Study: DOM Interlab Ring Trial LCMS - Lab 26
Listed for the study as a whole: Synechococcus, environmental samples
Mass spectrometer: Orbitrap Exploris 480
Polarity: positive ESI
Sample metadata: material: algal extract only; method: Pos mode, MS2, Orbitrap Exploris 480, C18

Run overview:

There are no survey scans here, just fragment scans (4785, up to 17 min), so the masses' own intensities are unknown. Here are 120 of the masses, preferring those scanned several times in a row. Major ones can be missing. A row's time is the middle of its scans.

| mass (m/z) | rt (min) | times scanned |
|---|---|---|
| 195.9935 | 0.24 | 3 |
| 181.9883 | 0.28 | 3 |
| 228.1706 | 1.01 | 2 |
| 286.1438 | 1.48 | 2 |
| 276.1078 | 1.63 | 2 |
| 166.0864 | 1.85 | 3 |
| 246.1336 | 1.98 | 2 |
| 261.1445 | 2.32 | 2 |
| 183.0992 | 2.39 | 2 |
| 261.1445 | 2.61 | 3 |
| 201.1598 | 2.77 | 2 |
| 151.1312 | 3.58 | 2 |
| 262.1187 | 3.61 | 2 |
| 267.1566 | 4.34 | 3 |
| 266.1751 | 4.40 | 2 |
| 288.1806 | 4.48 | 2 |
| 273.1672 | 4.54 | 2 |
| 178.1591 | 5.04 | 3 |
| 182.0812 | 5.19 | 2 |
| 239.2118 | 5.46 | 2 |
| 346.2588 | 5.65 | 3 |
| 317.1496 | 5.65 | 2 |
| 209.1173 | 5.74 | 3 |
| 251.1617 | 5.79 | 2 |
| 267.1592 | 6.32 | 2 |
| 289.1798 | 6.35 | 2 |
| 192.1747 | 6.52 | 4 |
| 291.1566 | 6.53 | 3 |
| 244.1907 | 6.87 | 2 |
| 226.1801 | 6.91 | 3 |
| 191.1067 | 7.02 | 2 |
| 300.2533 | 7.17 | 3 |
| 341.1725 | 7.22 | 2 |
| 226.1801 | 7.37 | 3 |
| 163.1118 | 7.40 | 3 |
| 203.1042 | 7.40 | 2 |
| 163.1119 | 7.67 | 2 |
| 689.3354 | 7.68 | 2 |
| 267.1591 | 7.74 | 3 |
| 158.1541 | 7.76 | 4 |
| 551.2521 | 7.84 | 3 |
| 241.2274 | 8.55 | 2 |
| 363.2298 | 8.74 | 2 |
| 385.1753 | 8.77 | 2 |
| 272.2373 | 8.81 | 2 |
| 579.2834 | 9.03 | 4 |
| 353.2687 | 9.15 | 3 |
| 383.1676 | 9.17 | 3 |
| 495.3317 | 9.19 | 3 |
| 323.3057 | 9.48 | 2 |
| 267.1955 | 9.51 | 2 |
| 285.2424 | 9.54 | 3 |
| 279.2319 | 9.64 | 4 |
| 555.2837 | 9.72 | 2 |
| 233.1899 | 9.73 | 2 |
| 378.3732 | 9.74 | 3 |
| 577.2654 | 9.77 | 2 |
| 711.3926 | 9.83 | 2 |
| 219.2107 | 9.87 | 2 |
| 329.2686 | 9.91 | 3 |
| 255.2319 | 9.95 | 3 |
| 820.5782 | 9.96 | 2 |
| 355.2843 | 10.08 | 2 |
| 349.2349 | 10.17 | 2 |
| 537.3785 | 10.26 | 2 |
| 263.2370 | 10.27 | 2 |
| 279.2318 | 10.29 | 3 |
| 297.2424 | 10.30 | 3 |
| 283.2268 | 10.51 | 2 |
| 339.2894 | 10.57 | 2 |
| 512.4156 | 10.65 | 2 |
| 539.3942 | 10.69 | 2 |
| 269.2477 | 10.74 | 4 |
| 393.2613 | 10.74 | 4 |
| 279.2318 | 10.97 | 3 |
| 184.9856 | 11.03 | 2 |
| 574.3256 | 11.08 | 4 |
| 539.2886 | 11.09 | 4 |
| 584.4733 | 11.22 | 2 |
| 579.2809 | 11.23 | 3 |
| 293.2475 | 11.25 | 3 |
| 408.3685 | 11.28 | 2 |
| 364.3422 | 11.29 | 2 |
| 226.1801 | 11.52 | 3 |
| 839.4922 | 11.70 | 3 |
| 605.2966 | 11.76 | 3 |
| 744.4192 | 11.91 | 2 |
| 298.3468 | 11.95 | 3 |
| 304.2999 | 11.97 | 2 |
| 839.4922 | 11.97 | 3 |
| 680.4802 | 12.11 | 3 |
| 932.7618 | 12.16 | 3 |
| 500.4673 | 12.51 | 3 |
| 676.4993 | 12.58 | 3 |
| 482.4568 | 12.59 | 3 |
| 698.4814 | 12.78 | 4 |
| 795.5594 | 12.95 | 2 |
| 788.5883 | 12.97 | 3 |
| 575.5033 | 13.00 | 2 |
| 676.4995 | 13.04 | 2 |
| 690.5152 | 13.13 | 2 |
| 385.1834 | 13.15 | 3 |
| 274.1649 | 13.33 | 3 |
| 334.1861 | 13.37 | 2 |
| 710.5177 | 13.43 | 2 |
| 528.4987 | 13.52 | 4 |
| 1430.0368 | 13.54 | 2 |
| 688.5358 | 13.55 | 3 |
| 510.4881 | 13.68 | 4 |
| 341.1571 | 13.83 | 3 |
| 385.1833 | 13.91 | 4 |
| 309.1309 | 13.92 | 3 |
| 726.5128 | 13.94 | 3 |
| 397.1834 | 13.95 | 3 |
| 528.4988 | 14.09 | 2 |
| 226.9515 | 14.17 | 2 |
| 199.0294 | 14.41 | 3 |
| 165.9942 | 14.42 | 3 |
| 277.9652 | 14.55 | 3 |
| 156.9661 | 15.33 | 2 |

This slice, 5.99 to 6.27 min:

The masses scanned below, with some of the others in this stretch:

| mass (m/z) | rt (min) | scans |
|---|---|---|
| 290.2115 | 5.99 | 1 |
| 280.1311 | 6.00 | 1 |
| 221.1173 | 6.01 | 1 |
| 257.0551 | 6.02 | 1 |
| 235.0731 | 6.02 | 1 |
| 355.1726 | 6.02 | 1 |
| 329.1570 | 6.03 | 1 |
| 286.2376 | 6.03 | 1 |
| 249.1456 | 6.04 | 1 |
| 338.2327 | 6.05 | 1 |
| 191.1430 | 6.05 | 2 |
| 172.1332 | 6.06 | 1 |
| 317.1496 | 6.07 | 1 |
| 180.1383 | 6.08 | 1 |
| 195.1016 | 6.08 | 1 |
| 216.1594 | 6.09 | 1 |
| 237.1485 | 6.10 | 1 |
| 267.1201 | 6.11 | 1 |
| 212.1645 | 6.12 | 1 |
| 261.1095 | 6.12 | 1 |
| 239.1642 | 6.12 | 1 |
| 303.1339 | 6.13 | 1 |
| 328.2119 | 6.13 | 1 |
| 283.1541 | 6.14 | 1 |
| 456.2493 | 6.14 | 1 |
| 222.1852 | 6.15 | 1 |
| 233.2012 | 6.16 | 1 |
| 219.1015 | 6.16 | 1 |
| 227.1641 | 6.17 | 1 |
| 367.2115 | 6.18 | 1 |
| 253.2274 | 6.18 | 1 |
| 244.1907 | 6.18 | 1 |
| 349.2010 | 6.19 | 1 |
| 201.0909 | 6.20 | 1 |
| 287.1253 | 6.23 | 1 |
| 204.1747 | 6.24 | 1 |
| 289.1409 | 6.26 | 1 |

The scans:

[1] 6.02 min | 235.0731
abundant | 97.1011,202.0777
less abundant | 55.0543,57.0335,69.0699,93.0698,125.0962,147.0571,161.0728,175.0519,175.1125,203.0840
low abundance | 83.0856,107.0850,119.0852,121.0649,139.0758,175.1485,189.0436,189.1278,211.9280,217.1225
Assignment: Composition C11H16KO3+; not identified further. Class: Benzofurans. Another ion of the same compound would help confirm this.
Peak formulas, by exact mass:
- 55.0543 C4H7+ (C7H9KO3 lost)
- 57.0335 C3H5O+ (C8H11KO2 lost)
- 69.0699 C5H9+ (C6H7KO3 lost)
- 93.0698 C7H9+ (C4H7KO3 lost)
- 97.1011 C7H13+ (C4H3KO3 lost)
- 121.0649 C8H9O+ (C3H7KO2 lost)
- 125.0962 C8H13O+ (C3H3KO2 lost)
- 147.0571 C8H12K+ (C3H4O3 lost)
- 161.0728 C9H14K+ (C2H2O3 lost)
- 175.0519 C9H12KO+ (C2H4O2 lost)

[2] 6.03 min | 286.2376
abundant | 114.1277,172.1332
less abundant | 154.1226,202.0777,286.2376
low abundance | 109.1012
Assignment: C16H32NO3+; most likely C16H31NO3 as [M+H]+. No structure assigned.
Peak formulas, by exact mass:
- 114.1277 C7H16N+ (C9H16O3 lost)
- 154.1226 C9H16NO+ (C7H16O2 lost)
- 172.1332 C9H18NO2+ (C7H14O lost)
- 286.2376 C16H32NO3+ (precursor)

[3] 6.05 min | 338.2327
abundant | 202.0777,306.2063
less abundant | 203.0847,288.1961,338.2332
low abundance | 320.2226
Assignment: C19H32NO4+; most likely C19H31NO4 as [M+H]+. No structure assigned.
Peak formulas, by exact mass:
- 288.1961 C18H26NO2+
- 306.2063 C18H28NO3+ (CH4O lost)
- 320.2226 C19H30NO3+ (H2O lost)
- 338.2332 C19H32NO4+ (precursor)

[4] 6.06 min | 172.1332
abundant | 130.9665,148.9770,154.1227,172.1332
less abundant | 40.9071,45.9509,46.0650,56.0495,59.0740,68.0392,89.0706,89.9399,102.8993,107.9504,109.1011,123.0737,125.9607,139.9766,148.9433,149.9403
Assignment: Best ion formula, uncertain: C9H18NO2+.

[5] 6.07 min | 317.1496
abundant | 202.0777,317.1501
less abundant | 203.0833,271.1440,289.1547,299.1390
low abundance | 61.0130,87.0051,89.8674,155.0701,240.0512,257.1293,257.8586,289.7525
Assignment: C17H21N2O4+; most likely C17H20N2O4 as [M+H]+. No structure assigned.
Peak formulas, by exact mass:
- 155.0701 C8H11O3+ (C9H10N2O lost)
- 257.1293 C15H17N2O2+ (C2H4O2 lost)
- 271.1440 C16H19N2O2+ (CH2O2 lost)
- 289.1547 C16H21N2O3+ (CO lost)
- 299.1390 C17H19N2O3+ (H2O lost)
- 317.1501 C17H21N2O4+ (precursor)

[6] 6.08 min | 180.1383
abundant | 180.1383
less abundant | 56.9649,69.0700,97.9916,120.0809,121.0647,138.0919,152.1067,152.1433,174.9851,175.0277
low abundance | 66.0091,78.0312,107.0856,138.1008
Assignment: Best ion formula, uncertain: C11H18NO+.
Peak formulas, by exact mass:
- 66.0091 C4H2O+•
- 69.0700 C5H9+ (C6H9NO lost)
- 107.0856 C8H11+ (C3H7NO lost)
- 120.0809 C8H10N+ (C3H8O lost)
- 121.0647 C8H9O+ (C3H9N lost)
- 138.0919 C8H12NO+ (C3H6 lost)
- 152.1067 C9H14NO+ (C2H4 lost)
- 152.1433 C10H18N+ (CO lost)
- 180.1383 C11H18NO+ (precursor)

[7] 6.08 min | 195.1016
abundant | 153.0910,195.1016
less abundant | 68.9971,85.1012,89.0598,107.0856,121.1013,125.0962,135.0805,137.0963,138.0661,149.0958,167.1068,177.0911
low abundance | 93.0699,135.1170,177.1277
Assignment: Composition C11H15O3+; not identified further.
Peak formulas, by exact mass:
- 68.9971 C3HO2+ (C8H14O lost)
- 107.0856 C8H11+ (C3H4O3 lost)
- 121.1013 C9H13+ (C2H2O3 lost)
- 125.0962 C8H13O+ (C3H2O2 lost)
- 135.0805 C9H11O+ (C2H4O2 lost)
- 137.0963 C9H13O+ (C2H2O2 lost)
- 149.0958 C10H13O+ (CH2O2 lost)
- 153.0910 C9H13O2+ (C2H2O lost)
- 167.1068 C10H15O2+ (CO lost)
- 177.0911 C11H13O2+ (H2O lost)
- 195.1016 C11H15O3+ (precursor)

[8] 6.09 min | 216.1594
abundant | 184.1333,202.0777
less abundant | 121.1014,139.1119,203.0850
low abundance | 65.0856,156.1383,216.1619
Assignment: Best ion formula, uncertain: C11H22NO3+. Some main peaks are unassigned, so the spectrum may be mixed.

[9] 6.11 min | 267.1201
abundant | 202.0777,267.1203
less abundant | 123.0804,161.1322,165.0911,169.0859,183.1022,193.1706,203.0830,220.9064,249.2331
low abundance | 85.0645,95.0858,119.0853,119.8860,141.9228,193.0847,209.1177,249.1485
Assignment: Best ion formula, uncertain: C12H20NaO5+.

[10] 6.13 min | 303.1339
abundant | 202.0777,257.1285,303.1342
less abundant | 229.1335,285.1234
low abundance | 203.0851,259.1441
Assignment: C16H19N2O4+; most likely C16H18N2O4 as [M+H]+. No structure assigned.
Structure candidates for C16H18N2O4 [M+H]+, most likely first:
- C=CC1=C(C)C(=CC2=C(C)C(CCC(=O)O)C(=O)N2)NC1=O: 0.10
- CCC1=C(C)C(=O)NC1=CC1=NC(=O)C(CCC(=O)O)=C1C (in silico): 0.07
- none of these: 0.83
Peak formulas, by exact mass:
- 229.1335 C14H17N2O+ (C2H2O3 lost)
- 257.1285 C15H17N2O2+ (CH2O2 lost)
- 259.1441 C15H19N2O2+ (CO2 lost)
- 285.1234 C16H17N2O3+ (H2O lost)
- 303.1342 C16H19N2O4+ (precursor)

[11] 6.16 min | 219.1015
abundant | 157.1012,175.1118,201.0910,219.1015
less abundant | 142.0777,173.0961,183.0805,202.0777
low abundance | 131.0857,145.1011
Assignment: Composition C13H15O3+; not identified further.
Peak formulas, by exact mass:
- 142.0777 C11H10+•
- 157.1012 C12H13+ (CH2O3 lost)
- 173.0961 C12H13O+ (CH2O2 lost)
- 175.1118 C12H15O+ (CO2 lost)
- 183.0805 C13H11O+ (2 H2O lost)
- 201.0910 C13H13O2+ (H2O lost)
- 219.1015 C13H15O3+ (precursor)

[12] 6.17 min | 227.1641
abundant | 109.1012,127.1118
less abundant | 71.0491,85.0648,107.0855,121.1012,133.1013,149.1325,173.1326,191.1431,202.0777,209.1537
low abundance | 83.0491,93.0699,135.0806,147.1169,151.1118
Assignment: C13H23O3+; most likely C13H22O3 as [M+H]+. No structure assigned.
Peak formulas, by exact mass:
- 71.0491 C4H7O+ (C9H16O2 lost)
- 85.0648 C5H9O+ (C8H14O2 lost)
- 93.0699 C7H9+ (C6H14O3 lost)
- 107.0855 C8H11+ (C5H12O3 lost)
- 109.1012 C8H13+ (C5H10O3 lost)
- 121.1012 C9H13+ (C4H10O3 lost)
- 127.1118 C8H15O+ (C5H8O2 lost)
- 133.1013 C10H13+
- 149.1325 C11H17+ (C2H6O3 lost)
- 151.1118 C10H15O+ (C3H8O2 lost)
- 173.1326 C13H17+ (3 H2O lost)
- 191.1431 C13H19O+ (2 H2O lost)
- 209.1537 C13H21O2+ (H2O lost)

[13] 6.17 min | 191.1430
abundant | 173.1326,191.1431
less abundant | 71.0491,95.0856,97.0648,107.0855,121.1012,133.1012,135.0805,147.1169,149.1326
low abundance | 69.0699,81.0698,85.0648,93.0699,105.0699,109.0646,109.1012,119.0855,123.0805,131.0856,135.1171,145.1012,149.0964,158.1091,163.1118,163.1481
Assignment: Composition C13H19O+; not identified further.
Peak formulas, by exact mass:
- 69.0699 C5H9+ (C8H10O lost)
- 71.0491 C4H7O+ (C9H12 lost)
- 81.0698 C6H9+ (C7H10O lost)
- 85.0648 C5H9O+ (C8H10 lost)
- 93.0699 C7H9+ (C6H10O lost)
- 95.0856 C7H11+ (C6H8O lost)
- 97.0648 C6H9O+ (C7H10 lost)
- 105.0699 C8H9+ (C5H10O lost)
- 107.0855 C8H11+ (C5H8O lost)
- 109.0646 C7H9O+ (C6H10 lost)
- 109.1012 C8H13+ (C5H6O lost)
- 119.0855 C9H11+ (C4H8O lost)
- 121.1012 C9H13+ (C4H6O lost)
- 123.0805 C8H11O+ (C5H8 lost)
- 131.0856 C10H11+ (C3H8O lost)
- 133.1012 C10H13+ (C3H6O lost)
- 135.0805 C9H11O+ (C4H8 lost)
- 145.1012 C11H13+ (C2H6O lost)
- 147.1169 C11H15+ (C2H4O lost)
- 149.0964 C10H13O+ (C3H6 lost)
- 149.1326 C11H17+ (C2H2O lost)
- 163.1481 C12H19+ (CO lost)
- 173.1326 C13H17+ (H2O lost)
- 191.1431 C13H19O+ (precursor)

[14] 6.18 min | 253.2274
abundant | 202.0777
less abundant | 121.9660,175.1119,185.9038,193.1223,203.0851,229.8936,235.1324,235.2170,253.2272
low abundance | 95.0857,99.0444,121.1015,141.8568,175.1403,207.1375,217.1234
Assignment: Best ion formula, uncertain: C15H29N2O+. This spectrum alone may not be enough to confirm it. Some main peaks are unassigned, so the spectrum may be mixed.

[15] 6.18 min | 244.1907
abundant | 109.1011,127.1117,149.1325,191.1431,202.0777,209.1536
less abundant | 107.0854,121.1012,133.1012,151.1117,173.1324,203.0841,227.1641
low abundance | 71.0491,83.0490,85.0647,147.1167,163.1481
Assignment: Appears at about the same time as scan 12, and the two masses fit one molecule, C13H22O3, as [M+H]+ there and [M+NH4]+ here. The ion is then C13H26NO3+.
Peak formulas, by exact mass:
- 71.0491 C4H7O+ (C9H19NO2 lost)
- 83.0490 C5H7O+ (C8H19NO2 lost)
- 85.0647 C5H9O+ (C8H17NO2 lost)
- 107.0854 C8H11+
- 109.1011 C8H13+ (C5H13NO3 lost)
- 121.1012 C9H13+
- 127.1117 C8H15O+ (C5H11NO2 lost)
- 133.1012 C10H13+
- 149.1325 C11H17+
- 151.1117 C10H15O+
- 173.1324 C13H17+
- 191.1431 C13H19O+ (2 H2O + NH3 lost)
- 209.1536 C13H21O2+ (H2O + NH3 lost)
- 227.1641 C13H23O3+ (NH3 lost)

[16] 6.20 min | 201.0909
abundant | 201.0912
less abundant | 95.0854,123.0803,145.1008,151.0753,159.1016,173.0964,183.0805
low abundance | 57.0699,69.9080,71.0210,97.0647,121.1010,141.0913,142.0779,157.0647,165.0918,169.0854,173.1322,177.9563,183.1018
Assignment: Composition C13H13O2+; not identified further.

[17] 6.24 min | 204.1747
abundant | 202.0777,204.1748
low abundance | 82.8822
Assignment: Best ion formula, uncertain: C14H22N+.

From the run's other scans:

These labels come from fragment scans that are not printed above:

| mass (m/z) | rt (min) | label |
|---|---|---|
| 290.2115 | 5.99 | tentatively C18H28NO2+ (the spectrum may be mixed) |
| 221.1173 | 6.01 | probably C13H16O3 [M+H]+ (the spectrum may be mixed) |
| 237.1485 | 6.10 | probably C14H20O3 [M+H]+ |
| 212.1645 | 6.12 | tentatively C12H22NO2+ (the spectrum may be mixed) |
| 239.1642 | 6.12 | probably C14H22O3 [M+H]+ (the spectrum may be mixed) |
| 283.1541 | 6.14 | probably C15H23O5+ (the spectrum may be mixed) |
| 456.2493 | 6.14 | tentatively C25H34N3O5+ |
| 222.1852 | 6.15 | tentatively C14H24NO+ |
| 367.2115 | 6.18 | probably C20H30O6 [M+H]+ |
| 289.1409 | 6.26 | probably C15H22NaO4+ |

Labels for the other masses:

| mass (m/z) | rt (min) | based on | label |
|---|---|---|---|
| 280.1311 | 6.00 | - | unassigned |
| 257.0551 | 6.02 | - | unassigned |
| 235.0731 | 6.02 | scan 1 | probably C11H16KO3+ |
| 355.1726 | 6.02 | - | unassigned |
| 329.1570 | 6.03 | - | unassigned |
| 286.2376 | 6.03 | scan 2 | probably C16H31NO3 [M+H]+ |
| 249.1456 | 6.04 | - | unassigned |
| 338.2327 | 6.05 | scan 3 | probably C19H31NO4 [M+H]+ |
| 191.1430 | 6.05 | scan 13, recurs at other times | C13H19O+ (perhaps background, or a peak's tail) |
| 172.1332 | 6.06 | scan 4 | tentatively C9H18NO2+ |
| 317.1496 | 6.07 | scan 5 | probably C17H20N2O4 [M+H]+ |
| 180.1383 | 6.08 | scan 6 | tentatively C11H18NO+ |
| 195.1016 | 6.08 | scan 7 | C11H15O3+ |
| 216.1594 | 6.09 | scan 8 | tentatively C11H22NO3+ (the spectrum may be mixed) |
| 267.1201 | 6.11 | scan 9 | tentatively C12H20NaO5+ |
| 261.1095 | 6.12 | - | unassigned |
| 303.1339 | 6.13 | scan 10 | probably C16H18N2O4 [M+H]+ |
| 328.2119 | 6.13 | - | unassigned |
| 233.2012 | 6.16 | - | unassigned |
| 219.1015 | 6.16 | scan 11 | C13H15O3+ |
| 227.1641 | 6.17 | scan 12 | probably C13H22O3 [M+H]+ |
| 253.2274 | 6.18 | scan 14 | tentatively C15H29N2O+ (the spectrum may be mixed) |
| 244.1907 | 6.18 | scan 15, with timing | probably [M+NH4]+ of the molecule that gives 227.1641 (C13H22O3) |
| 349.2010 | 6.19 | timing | probably [M+H-H2O]+ of the molecule that gives 367.2115 (C20H30O6) |
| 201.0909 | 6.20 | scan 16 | probably C13H13O2+ |
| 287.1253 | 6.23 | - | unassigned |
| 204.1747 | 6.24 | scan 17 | tentatively C14H22N+ |

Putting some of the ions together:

- At 6.17 min, 2 masses probably come from one molecule, C13H22O3: 227.1641 [M+H]+ and 244.1907 [M+NH4]+.
- At 6.18 min, 2 masses probably come from one molecule, C20H30O6: 367.2115 [M+H]+ and 349.2010 [M+H-H2O]+.